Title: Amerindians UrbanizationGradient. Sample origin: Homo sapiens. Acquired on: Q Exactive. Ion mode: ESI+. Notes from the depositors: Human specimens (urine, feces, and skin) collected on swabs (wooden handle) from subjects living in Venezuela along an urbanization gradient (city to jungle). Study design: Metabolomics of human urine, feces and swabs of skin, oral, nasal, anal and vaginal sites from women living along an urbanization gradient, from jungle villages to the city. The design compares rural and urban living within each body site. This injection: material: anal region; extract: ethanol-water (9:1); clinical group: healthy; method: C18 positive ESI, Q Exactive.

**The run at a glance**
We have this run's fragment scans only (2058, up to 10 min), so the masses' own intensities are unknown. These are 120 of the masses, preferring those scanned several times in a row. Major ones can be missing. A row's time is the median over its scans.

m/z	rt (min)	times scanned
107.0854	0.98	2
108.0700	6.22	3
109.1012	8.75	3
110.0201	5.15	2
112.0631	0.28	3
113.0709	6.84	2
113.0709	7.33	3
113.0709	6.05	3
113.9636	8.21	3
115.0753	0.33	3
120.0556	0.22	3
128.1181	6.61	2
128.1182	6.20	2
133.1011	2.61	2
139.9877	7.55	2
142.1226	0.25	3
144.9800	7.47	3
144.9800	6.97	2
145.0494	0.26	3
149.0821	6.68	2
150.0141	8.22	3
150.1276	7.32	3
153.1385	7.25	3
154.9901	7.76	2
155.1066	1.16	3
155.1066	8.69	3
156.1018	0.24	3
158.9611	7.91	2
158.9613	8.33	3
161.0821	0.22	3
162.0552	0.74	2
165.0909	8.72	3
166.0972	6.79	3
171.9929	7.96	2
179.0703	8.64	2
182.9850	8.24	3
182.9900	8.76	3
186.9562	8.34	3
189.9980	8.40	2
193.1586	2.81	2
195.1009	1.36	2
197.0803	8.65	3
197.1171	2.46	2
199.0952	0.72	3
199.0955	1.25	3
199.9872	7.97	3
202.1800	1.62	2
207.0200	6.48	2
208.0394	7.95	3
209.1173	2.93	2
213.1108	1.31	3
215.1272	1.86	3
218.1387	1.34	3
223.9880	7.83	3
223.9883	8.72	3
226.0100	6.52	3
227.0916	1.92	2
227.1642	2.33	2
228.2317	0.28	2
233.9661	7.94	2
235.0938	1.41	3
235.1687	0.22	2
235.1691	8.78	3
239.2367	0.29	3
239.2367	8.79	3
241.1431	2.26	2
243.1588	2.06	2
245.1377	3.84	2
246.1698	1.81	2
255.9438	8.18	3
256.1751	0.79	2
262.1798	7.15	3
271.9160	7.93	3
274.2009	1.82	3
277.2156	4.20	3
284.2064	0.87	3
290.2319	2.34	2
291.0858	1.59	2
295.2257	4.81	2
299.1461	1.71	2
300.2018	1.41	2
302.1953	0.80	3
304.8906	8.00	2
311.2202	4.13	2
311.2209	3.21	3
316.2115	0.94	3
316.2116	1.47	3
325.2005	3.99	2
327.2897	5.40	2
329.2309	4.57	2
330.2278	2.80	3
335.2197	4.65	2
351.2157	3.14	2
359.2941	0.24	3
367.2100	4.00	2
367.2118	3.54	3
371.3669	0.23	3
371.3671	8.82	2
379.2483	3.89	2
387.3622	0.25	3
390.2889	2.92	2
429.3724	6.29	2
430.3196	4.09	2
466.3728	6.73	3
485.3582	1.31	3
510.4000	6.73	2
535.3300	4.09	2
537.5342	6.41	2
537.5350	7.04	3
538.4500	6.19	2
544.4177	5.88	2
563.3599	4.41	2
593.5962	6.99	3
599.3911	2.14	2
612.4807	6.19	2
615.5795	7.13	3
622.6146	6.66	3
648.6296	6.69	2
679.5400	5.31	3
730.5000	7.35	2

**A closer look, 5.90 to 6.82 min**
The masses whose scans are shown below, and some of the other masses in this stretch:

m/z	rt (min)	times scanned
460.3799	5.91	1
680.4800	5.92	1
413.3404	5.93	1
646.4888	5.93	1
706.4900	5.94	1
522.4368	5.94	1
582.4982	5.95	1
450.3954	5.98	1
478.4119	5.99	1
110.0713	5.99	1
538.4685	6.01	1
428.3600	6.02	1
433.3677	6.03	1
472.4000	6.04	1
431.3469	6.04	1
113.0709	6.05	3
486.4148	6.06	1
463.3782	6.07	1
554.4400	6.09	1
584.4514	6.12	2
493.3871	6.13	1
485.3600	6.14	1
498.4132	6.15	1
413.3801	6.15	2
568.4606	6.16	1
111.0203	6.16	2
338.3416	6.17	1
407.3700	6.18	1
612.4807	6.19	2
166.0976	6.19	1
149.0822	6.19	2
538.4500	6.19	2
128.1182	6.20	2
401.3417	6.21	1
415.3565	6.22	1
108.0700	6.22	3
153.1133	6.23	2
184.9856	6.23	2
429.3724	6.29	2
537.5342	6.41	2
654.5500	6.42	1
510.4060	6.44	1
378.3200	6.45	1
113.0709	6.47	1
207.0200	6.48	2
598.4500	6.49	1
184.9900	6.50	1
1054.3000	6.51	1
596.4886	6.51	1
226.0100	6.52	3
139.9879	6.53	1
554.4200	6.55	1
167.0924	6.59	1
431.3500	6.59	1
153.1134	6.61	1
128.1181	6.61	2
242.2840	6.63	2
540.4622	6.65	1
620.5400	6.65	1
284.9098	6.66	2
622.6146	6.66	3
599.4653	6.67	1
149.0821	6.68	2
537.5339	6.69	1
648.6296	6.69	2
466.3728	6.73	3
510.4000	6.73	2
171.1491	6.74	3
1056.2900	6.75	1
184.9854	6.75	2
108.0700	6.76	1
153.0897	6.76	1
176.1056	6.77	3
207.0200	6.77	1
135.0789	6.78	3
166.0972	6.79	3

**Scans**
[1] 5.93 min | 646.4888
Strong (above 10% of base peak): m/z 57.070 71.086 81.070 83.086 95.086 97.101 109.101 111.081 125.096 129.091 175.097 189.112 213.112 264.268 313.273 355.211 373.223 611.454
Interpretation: Ion formula C35H68NO9+; adduct and structure open. Class: Fatty Acyls.
Fragment ions:
57.070 C4H9+
71.086 C5H11+
81.070 C6H9+
83.086 C6H11+
95.086 C7H11+
97.101 C7H13+
109.101 C8H13+
111.081 C7H11O+
129.091 C7H13O2+
175.097 C8H15O4+
189.112 C9H17O4+
213.112 C11H17O4+
264.268 C18H34N+
313.273 C19H37O3+
355.211 C19H31O6+
373.223 C19H33O7+
611.454 C35H63O8+ (loss of H2O + NH3)

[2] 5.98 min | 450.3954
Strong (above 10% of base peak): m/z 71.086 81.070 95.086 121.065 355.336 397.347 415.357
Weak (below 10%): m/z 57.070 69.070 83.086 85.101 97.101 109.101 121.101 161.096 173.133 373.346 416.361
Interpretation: Likely formula C28H48O3 ([M+NH4]+, ion C28H52NO3+).
Fragment ions:
57.070 C4H9+
69.070 C5H9+
71.086 C5H11+
81.070 C6H9+
83.086 C6H11+
85.101 C6H13+
95.086 C7H11+
97.101 C7H13+
109.101 C8H13+
121.065 C8H9O+
161.096 C11H13O+
173.133 C13H17+
355.336 C26H43+
373.346 C26H45O+ (loss of C2H7NO2)
397.347 C28H45O+ (loss of 2 H2O + NH3)
415.357 C28H47O2+ (loss of H2O + NH3)

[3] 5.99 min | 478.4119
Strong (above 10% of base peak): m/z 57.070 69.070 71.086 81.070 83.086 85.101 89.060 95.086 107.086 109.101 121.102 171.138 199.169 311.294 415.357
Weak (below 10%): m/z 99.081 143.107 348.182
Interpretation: Likely formula C26H52O6 ([M+NH4]+, ion C26H56NO6+). Class: Fatty Acyls.
Fragment ions:
57.070 C4H9+
69.070 C5H9+
71.086 C5H11+
81.070 C6H9+
83.086 C6H11+
85.101 C6H13+
95.086 C7H11+
99.081 C6H11O+
107.086 C8H11+
109.101 C8H13+
143.107 C8H15O2+
171.138 C10H19O2+
199.169 C12H23O2+
Chance of each structure for C26H52O6 [M+NH4]+:
2-[2-[2-(2-octoxyethoxy)ethoxy]ethoxy]ethyl decanoate, CCCCCCCCCC(=O)OCCOCCOCCOCCOCCCCCCCC 0.07
2-[2-[2-(2-hydroxyethoxy)ethoxy]ethoxy]ethyl octadecanoate, CCCCCCCCCCCCCCCCCC(=O)OCCOCCOCCOCCO 0.06
2-[2-[2-(2-decoxyethoxy)ethoxy]ethoxy]ethyl octanoate, CCCCCCCCCCOCCOCCOCCOCCOC(=O)CCCCCCC 0.04
not listed 0.83

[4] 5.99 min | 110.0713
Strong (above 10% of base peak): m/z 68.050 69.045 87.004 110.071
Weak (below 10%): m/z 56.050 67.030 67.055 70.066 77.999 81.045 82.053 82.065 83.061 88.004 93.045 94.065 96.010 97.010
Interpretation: Ion formula C5H8N3+; adduct and structure open.
Fragment ions:
56.050 C3H6N+ (loss of C2H2N2)
68.050 C4H6N+ (loss of CH2N2)
69.045 C3H5N2+ (loss of C2H3N)
70.066 C4H8N+ (loss of CN2)
81.045 C4H5N2+ (loss of CH3N)
83.061 C4H7N2+ (loss of HCN)
93.045 C5H5N2+ (loss of NH3)
110.071 precursor

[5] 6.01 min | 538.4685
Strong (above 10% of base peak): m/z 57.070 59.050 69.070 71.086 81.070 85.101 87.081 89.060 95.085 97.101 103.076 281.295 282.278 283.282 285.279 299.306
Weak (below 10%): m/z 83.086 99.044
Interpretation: Ion formula C29H64NO7+; adduct and structure open.
Fragment ions:
57.070 C4H9+
59.050 C3H7O+
69.070 C5H9+
71.086 C5H11+
81.070 C6H9+
83.086 C6H11+
85.101 C6H13+
87.081 C5H11O+
95.085 C7H11+
97.101 C7H13+
99.044 C5H7O2+
103.076 C5H11O2+
282.278 C18H36NO+
285.279 C18H37O2+

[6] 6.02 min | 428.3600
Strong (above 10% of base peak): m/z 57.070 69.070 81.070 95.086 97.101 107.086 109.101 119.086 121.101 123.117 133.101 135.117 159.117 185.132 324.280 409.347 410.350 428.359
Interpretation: Ion formula C29H47O2+; adduct and structure open. What was isolated is the M+1 isotope of that ion.

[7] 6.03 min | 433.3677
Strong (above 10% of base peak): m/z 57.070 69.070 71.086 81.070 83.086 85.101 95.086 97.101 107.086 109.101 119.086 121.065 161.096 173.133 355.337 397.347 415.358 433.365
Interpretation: Comes out with scan 2, and the two masses fit one molecule, C28H48O3, as [M+NH4]+ there and [M+H]+ here. That would make the ion C28H49O3+.
Fragment ions:
57.070 C4H9+
69.070 C5H9+
71.086 C5H11+
81.070 C6H9+
83.086 C6H11+
85.101 C6H13+
95.086 C7H11+
97.101 C7H13+
107.086 C8H11+
109.101 C8H13+
119.086 C9H11+
121.065 C8H9O+
161.096 C11H13O+
173.133 C13H17+
355.337 C26H43+ (loss of C2H6O3)
397.347 C28H45O+ (loss of 2 H2O)
415.358 C28H47O2+ (loss of H2O)
433.365 precursor

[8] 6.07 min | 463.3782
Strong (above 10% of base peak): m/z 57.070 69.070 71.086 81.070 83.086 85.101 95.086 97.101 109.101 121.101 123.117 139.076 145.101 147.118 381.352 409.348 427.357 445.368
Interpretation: Likely formula C29H50O4 ([M+H]+, ion C29H51O4+).
Fragment ions:
57.070 C4H9+
69.070 C5H9+
71.086 C5H11+
81.070 C6H9+
83.086 C6H11+
85.101 C6H13+
95.086 C7H11+
97.101 C7H13+
109.101 C8H13+
123.117 C9H15+
139.076 C8H11O2+
145.101 C11H13+
147.118 C11H15+
381.352 C28H45+
409.348 C29H45O+ (loss of 3 H2O)
427.357 C29H47O2+ (loss of 2 H2O)
445.368 C29H49O3+ (loss of H2O)

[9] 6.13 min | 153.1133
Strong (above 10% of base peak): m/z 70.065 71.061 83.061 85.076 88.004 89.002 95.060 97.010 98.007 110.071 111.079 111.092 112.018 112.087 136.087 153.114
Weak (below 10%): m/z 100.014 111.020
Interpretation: Ion formula C7H13N4+; adduct and structure open.
Fragment ions:
70.065 C4H8N+ (loss of C3H5N3)
71.061 C3H7N2+ (loss of C4H6N2)
83.061 C4H7N2+ (loss of C3H6N2)
85.076 C4H9N2+ (loss of C3H4N2)
95.060 C5H7N2+ (loss of C2H6N2)
110.071 C5H8N3+ (loss of C2H5N)
111.092 C6H11N2+ (loss of CH2N2)
112.087 C5H10N3+ (loss of C2H3N)
136.087 C7H10N3+ (loss of NH3)
153.114 precursor

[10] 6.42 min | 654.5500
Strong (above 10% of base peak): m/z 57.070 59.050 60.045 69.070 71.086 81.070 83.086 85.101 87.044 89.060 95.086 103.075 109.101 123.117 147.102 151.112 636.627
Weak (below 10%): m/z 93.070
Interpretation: Ion formula C35H76NO9+; adduct and structure open.
Fragment ions:
57.070 C4H9+
59.050 C3H7O+
69.070 C5H9+
71.086 C5H11+
81.070 C6H9+
83.086 C6H11+
85.101 C6H13+
87.044 C4H7O2+
93.070 C7H9+
95.086 C7H11+
103.075 C5H11O2+
109.101 C8H13+
123.117 C9H15+
147.102 C7H15O3+
151.112 C10H15O+

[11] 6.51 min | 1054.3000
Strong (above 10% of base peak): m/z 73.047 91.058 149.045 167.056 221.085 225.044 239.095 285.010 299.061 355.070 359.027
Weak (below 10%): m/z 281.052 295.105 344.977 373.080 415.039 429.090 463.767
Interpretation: Likely siloxane background ion.

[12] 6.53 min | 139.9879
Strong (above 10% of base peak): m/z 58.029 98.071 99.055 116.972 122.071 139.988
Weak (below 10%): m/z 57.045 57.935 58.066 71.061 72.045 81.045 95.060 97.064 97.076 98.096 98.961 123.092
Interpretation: No confident match or formula.

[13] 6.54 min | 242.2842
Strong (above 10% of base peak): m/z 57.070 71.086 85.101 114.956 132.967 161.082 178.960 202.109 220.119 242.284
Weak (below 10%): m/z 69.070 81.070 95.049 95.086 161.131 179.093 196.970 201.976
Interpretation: Ion formula C16H36N+; adduct and structure open.

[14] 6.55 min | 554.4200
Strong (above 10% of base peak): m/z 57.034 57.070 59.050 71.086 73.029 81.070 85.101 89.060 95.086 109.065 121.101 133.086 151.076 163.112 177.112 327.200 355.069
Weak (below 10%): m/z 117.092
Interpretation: By mass alone: 117.092 C6H13O2+, 95.086 C7H11+, 89.060 C4H9O2+, 85.101 C6H13+, 81.070 C6H9+, 73.029 C3H5O2+, 71.086 C5H11+, 59.050 C3H7O+, 57.070 C4H9+, 57.034 C3H5O+.

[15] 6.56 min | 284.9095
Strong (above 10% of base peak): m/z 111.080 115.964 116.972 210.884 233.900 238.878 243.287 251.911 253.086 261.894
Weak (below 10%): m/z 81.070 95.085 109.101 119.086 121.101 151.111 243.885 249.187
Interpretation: Likely inorganic or metal-containing ion.

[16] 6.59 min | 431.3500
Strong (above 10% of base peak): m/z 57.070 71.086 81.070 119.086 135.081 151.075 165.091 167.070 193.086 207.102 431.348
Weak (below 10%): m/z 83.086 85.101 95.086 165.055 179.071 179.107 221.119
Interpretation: Ion formula probably C28H47O3+.
Fragment ions:
57.070 C4H9+
71.086 C5H11+
81.070 C6H9+
83.086 C6H11+
85.101 C6H13+
95.086 C7H11+
119.086 C9H11+
135.081 C9H11O+
151.075 C9H11O2+
165.055 C9H9O3+
165.091 C10H13O2+
167.070 C9H11O3+
179.071 C10H11O3+
179.107 C11H15O2+
193.086 C11H13O3+
207.102 C12H15O3+
221.119 C13H17O3+
431.348 precursor
Chance of each structure for C28H46O3 [M+H]+:
CC(=CCC1=C(O)C(C)=C(C)C(=O)C1=O)CCCC(C)CCCC(C)CCCC(C)C 0.15
CC1=C(C)C2=C(CCC(C)(CCCC(C)CCCC(C)CCCC(C)C)O2)C(=O)C1=O 0.13
not listed 0.72

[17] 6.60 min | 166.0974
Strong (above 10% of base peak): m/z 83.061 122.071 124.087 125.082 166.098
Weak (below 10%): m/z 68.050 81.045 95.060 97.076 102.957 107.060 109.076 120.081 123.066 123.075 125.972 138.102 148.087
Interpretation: Likely formula C8H11N3O ([M+H]+, ion C8H12N3O+).
Fragment ions:
83.061 C4H7N2+ (loss of C4H5NO)
107.060 C6H7N2+ (loss of C2H5NO)
122.071 C6H8N3+ (loss of C2H4O)
124.087 C6H10N3+ (loss of C2H2O)
138.102 C7H12N3+ (loss of CO)
148.087 C8H10N3+ (loss of H2O)
166.098 precursor
Chance of each structure for C8H11N3O [M+H]+:
N-[(2-methylpyrimidin-4-yl)methyl]acetamide, CC(=O)NCc1ccnc(C)n1 0.05
CC(=O)Cc1cnc(C)nc1N (in silico) 0.05
Cc1ncc(CCC=O)c(N)n1 (in silico) 0.03
not listed 0.87

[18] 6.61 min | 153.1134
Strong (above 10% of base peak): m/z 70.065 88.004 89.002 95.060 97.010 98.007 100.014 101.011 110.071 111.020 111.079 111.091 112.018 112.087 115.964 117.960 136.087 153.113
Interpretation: Ion formula probably C7H13N4+. Much of the strong signal is not assigned to this ion.

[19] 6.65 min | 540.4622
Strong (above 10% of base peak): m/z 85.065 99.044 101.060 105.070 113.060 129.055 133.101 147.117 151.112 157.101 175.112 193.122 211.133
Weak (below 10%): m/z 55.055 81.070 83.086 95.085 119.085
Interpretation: Ion formula probably C32H62NO5+.
Fragment ions:
55.055 C4H7+
81.070 C6H9+
83.086 C6H11+
85.065 C5H9O+
95.085 C7H11+
99.044 C5H7O2+
101.060 C5H9O2+
105.070 C8H9+
113.060 C6H9O2+
119.085 C9H11+
129.055 C6H9O3+
147.117 C11H15+
151.112 C10H15O+
157.101 C12H13+
175.112 C12H15O+
193.122 C12H17O2+
211.133 C12H19O3+

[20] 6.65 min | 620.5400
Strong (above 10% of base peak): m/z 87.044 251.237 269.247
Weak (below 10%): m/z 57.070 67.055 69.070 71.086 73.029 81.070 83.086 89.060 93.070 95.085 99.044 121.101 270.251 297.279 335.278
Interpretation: Formula candidates: C42H70NO2+ 0.84. If C42H70NO2+: assigned ions: 297.279 C19H37O2+, 269.247 C17H33O2+, 251.237 C17H31O+, 99.044 C5H7O2+, 95.085 C7H11+, 93.070 C7H9+, 87.044 C4H7O2+, 81.070 C6H9+, 73.029 C3H5O2+, 71.086 C5H11+, 67.055 C5H7+, 57.070 C4H9+.

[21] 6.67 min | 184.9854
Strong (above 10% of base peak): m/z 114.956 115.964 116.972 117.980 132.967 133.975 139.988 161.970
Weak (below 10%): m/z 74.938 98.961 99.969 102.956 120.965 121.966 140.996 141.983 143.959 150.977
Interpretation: Likely inorganic or metal-containing ion.

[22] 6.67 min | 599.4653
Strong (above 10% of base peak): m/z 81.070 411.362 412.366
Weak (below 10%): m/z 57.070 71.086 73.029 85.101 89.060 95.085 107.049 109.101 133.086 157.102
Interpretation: Likely formula C38H62O5 ([M+H]+, ion C38H63O5+). Class: Steroids and steroid derivatives.
Fragment ions:
73.029 C3H5O2+
81.070 C6H9+
411.362 C29H47O+
Chance of each structure for C38H62O5 [M+H]+:
CCC(CCC(C)C1CCC2C3C(=O)C=C4CC(OC(=O)CCCCCCCC(=O)O)CCC4(C)C3CCC12C)C(C)C (in silico) 0.13
CCCCCCCCCCCCC=CC12C(=O)OC3(C)OC4(C)OC(=O)C(=CC1CCCCCCCCCCCC)C4C32 0.06
not listed 0.81

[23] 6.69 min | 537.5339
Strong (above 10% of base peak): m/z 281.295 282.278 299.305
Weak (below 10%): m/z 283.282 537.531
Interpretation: [M+H]+ of C34H68N2O2; a weak lead is N-[2-(hexadecanoylamino)ethyl]hexadecanamide, CCCCCCCCCCCCCCCC(=O)NCCNC(=O)CCCCCCCCCCCCCCC or something close to it. Class: Fatty Acyls.
Fragment ions:
281.295 C18H37N2+
282.278 C18H36NO+
299.305 C18H39N2O+
537.531 precursor

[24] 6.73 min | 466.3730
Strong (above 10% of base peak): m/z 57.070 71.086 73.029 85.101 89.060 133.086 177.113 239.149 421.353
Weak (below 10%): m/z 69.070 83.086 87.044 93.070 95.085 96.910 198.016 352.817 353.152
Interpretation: Likely formula C24H48O7 ([M+NH4]+, ion C24H52NO7+). Class: Carboxylic acids and derivatives. A better scan would help confirm this.
Fragment ions:
57.070 C4H9+
69.070 C5H9+
71.086 C5H11+
73.029 C3H5O2+
85.101 C6H13+
87.044 C4H7O2+
239.149 C10H23O6+
421.353 C23H49O6+ (loss of CH3NO)
Chance of each structure for C24H48O7 [M+NH4]+:
CCCCCCCCCCCCCC(=O)OCCOCCOCCOCCOCCO 0.06
CCCCCCCCCCCCCOCCOCCOCCOCCOCCOC=O (in silico) 0.05
CCCCCCCCCCCCOCCOCCOCCOCCOCCOC(C)=O 0.03
not listed 0.86

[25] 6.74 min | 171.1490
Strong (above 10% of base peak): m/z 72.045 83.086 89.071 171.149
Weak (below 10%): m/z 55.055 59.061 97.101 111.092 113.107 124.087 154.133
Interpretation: Likely formula C9H18N2O ([M+H]+, ion C9H19N2O+).
Fragment ions:
55.055 C4H7+
72.045 C3H6NO+ (loss of C6H13N)
83.086 C6H11+ (loss of C3H8N2O)
89.071 C3H9N2O+ (loss of C6H10)
111.092 C6H11N2+ (loss of C3H8O)
171.149 precursor
Chance of each structure for C9H18N2O [M+H]+:
3-Cyclohexyl-1,1-dimethylurea, CN(C)C(=O)NC1CCCCC1 0.28
not listed 0.72

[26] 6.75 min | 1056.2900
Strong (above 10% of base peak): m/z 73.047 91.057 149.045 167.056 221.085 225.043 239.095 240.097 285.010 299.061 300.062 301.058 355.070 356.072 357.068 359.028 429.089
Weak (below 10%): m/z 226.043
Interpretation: Likely siloxane background ion.

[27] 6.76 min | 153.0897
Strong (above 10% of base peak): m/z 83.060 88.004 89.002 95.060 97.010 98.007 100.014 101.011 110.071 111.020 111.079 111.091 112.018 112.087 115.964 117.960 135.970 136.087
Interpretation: Losses from the precursor: C2H2O to 111.079. By mass alone: 136.087 C7H10N3+, 111.091 C6H11N2+, 95.060 C5H7N2+, 83.060 C4H7N2+.

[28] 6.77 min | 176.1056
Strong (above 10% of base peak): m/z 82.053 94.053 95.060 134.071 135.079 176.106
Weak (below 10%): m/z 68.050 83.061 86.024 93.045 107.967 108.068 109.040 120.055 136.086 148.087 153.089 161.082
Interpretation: Ion formula probably C9H15NNaO+. Another ion of the same compound would help confirm this.

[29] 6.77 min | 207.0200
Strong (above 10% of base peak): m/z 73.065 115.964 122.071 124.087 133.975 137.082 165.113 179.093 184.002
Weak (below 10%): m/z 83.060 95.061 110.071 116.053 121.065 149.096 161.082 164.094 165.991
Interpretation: No confident match or formula.

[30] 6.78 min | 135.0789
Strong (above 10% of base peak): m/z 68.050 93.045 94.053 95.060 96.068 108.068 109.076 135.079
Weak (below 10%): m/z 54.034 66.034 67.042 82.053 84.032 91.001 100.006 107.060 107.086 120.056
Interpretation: Losses from the precursor: HCN to 108.068. By mass alone: 107.086 C8H11+, 107.060 C6H7N2+, 95.060 C5H7N2+, 93.045 C5H5N2+, 68.050 C4H6N+, 66.034 C4H4N+.

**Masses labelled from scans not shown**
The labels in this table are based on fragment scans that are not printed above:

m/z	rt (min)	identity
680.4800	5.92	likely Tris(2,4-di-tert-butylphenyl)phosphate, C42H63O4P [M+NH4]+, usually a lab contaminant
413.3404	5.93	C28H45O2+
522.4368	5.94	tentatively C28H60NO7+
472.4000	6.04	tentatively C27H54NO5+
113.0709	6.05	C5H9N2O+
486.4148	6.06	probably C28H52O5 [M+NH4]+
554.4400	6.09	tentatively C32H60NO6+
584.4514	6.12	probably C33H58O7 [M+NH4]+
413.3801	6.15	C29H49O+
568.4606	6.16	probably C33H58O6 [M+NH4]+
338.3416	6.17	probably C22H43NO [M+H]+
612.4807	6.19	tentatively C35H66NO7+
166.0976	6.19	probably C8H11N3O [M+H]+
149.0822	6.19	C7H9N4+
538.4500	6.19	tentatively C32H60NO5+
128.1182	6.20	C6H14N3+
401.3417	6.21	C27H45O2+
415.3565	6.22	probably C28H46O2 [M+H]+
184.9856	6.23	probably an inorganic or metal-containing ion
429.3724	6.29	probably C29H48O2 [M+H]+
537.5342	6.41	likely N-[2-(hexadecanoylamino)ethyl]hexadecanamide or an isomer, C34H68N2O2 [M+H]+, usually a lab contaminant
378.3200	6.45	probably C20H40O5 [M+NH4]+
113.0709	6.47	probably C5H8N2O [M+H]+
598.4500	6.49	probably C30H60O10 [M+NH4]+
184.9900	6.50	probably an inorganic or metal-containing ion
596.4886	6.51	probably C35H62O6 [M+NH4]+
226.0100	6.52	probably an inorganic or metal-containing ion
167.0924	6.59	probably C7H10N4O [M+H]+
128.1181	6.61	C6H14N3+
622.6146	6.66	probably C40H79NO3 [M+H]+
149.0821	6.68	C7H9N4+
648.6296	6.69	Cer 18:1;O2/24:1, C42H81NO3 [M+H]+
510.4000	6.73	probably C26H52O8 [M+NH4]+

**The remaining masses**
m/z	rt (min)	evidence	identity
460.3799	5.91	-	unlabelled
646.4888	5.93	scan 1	C35H68NO9+
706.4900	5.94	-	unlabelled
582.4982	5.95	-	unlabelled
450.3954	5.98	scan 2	probably C28H48O3 [M+NH4]+
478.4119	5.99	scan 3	probably C26H52O6 [M+NH4]+
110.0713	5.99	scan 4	C5H8N3+
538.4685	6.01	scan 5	C29H64NO7+
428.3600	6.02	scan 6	perhaps an isotope peak of C29H47O2+
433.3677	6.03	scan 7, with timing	probably [M+H]+ of the molecule that gives 450.3954 (C28H48O3)
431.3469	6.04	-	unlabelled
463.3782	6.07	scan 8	probably C29H50O4 [M+H]+
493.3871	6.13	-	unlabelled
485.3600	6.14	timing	probably [M+Na]+ of the molecule that gives 463.3782 (C29H50O4)
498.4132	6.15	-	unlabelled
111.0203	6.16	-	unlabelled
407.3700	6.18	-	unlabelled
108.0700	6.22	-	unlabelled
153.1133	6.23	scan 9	C7H13N4+
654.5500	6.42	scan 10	C35H76NO9+
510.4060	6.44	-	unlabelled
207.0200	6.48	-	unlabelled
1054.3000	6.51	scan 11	probably a siloxane background ion
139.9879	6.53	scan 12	unlabelled
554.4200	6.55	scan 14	unlabelled
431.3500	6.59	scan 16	tentatively C28H47O3+
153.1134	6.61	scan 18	tentatively C7H13N4+ (the spectrum may be mixed)
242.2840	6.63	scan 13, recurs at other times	probably C16H36N+ (perhaps background, or a peak's tail)
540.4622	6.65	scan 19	tentatively C32H62NO5+
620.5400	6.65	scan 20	unlabelled
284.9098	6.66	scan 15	probably an inorganic or metal-containing ion
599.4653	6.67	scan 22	probably C38H62O5 [M+H]+
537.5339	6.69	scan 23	tentatively N-[2-(hexadecanoylamino)ethyl]hexadecanamide or an isomer, C34H68N2O2 [M+H]+, usually a lab contaminant
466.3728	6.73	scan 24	probably C24H48O7 [M+NH4]+
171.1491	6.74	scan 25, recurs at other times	probably C9H18N2O [M+H]+ (perhaps background, or a peak's tail)
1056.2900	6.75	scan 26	probably a siloxane background ion
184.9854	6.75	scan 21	probably an inorganic or metal-containing ion
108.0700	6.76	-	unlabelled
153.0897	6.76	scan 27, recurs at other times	unlabelled (perhaps background, or a peak's tail)
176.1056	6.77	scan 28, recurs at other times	tentatively C9H15NNaO+ (perhaps background, or a peak's tail)
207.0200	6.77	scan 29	unlabelled
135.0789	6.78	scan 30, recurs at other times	unlabelled (perhaps background, or a peak's tail)
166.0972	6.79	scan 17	probably C8H11N3O [M+H]+

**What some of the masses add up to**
- At 5.98 min, 2 masses probably come from one molecule, C28H48O3: 450.3954 [M+NH4]+ and 433.3677 [M+H]+.
- At 6.07 min, 2 masses probably come from one molecule, C29H50O4: 463.3782 [M+H]+ and 485.3600 [M+Na]+.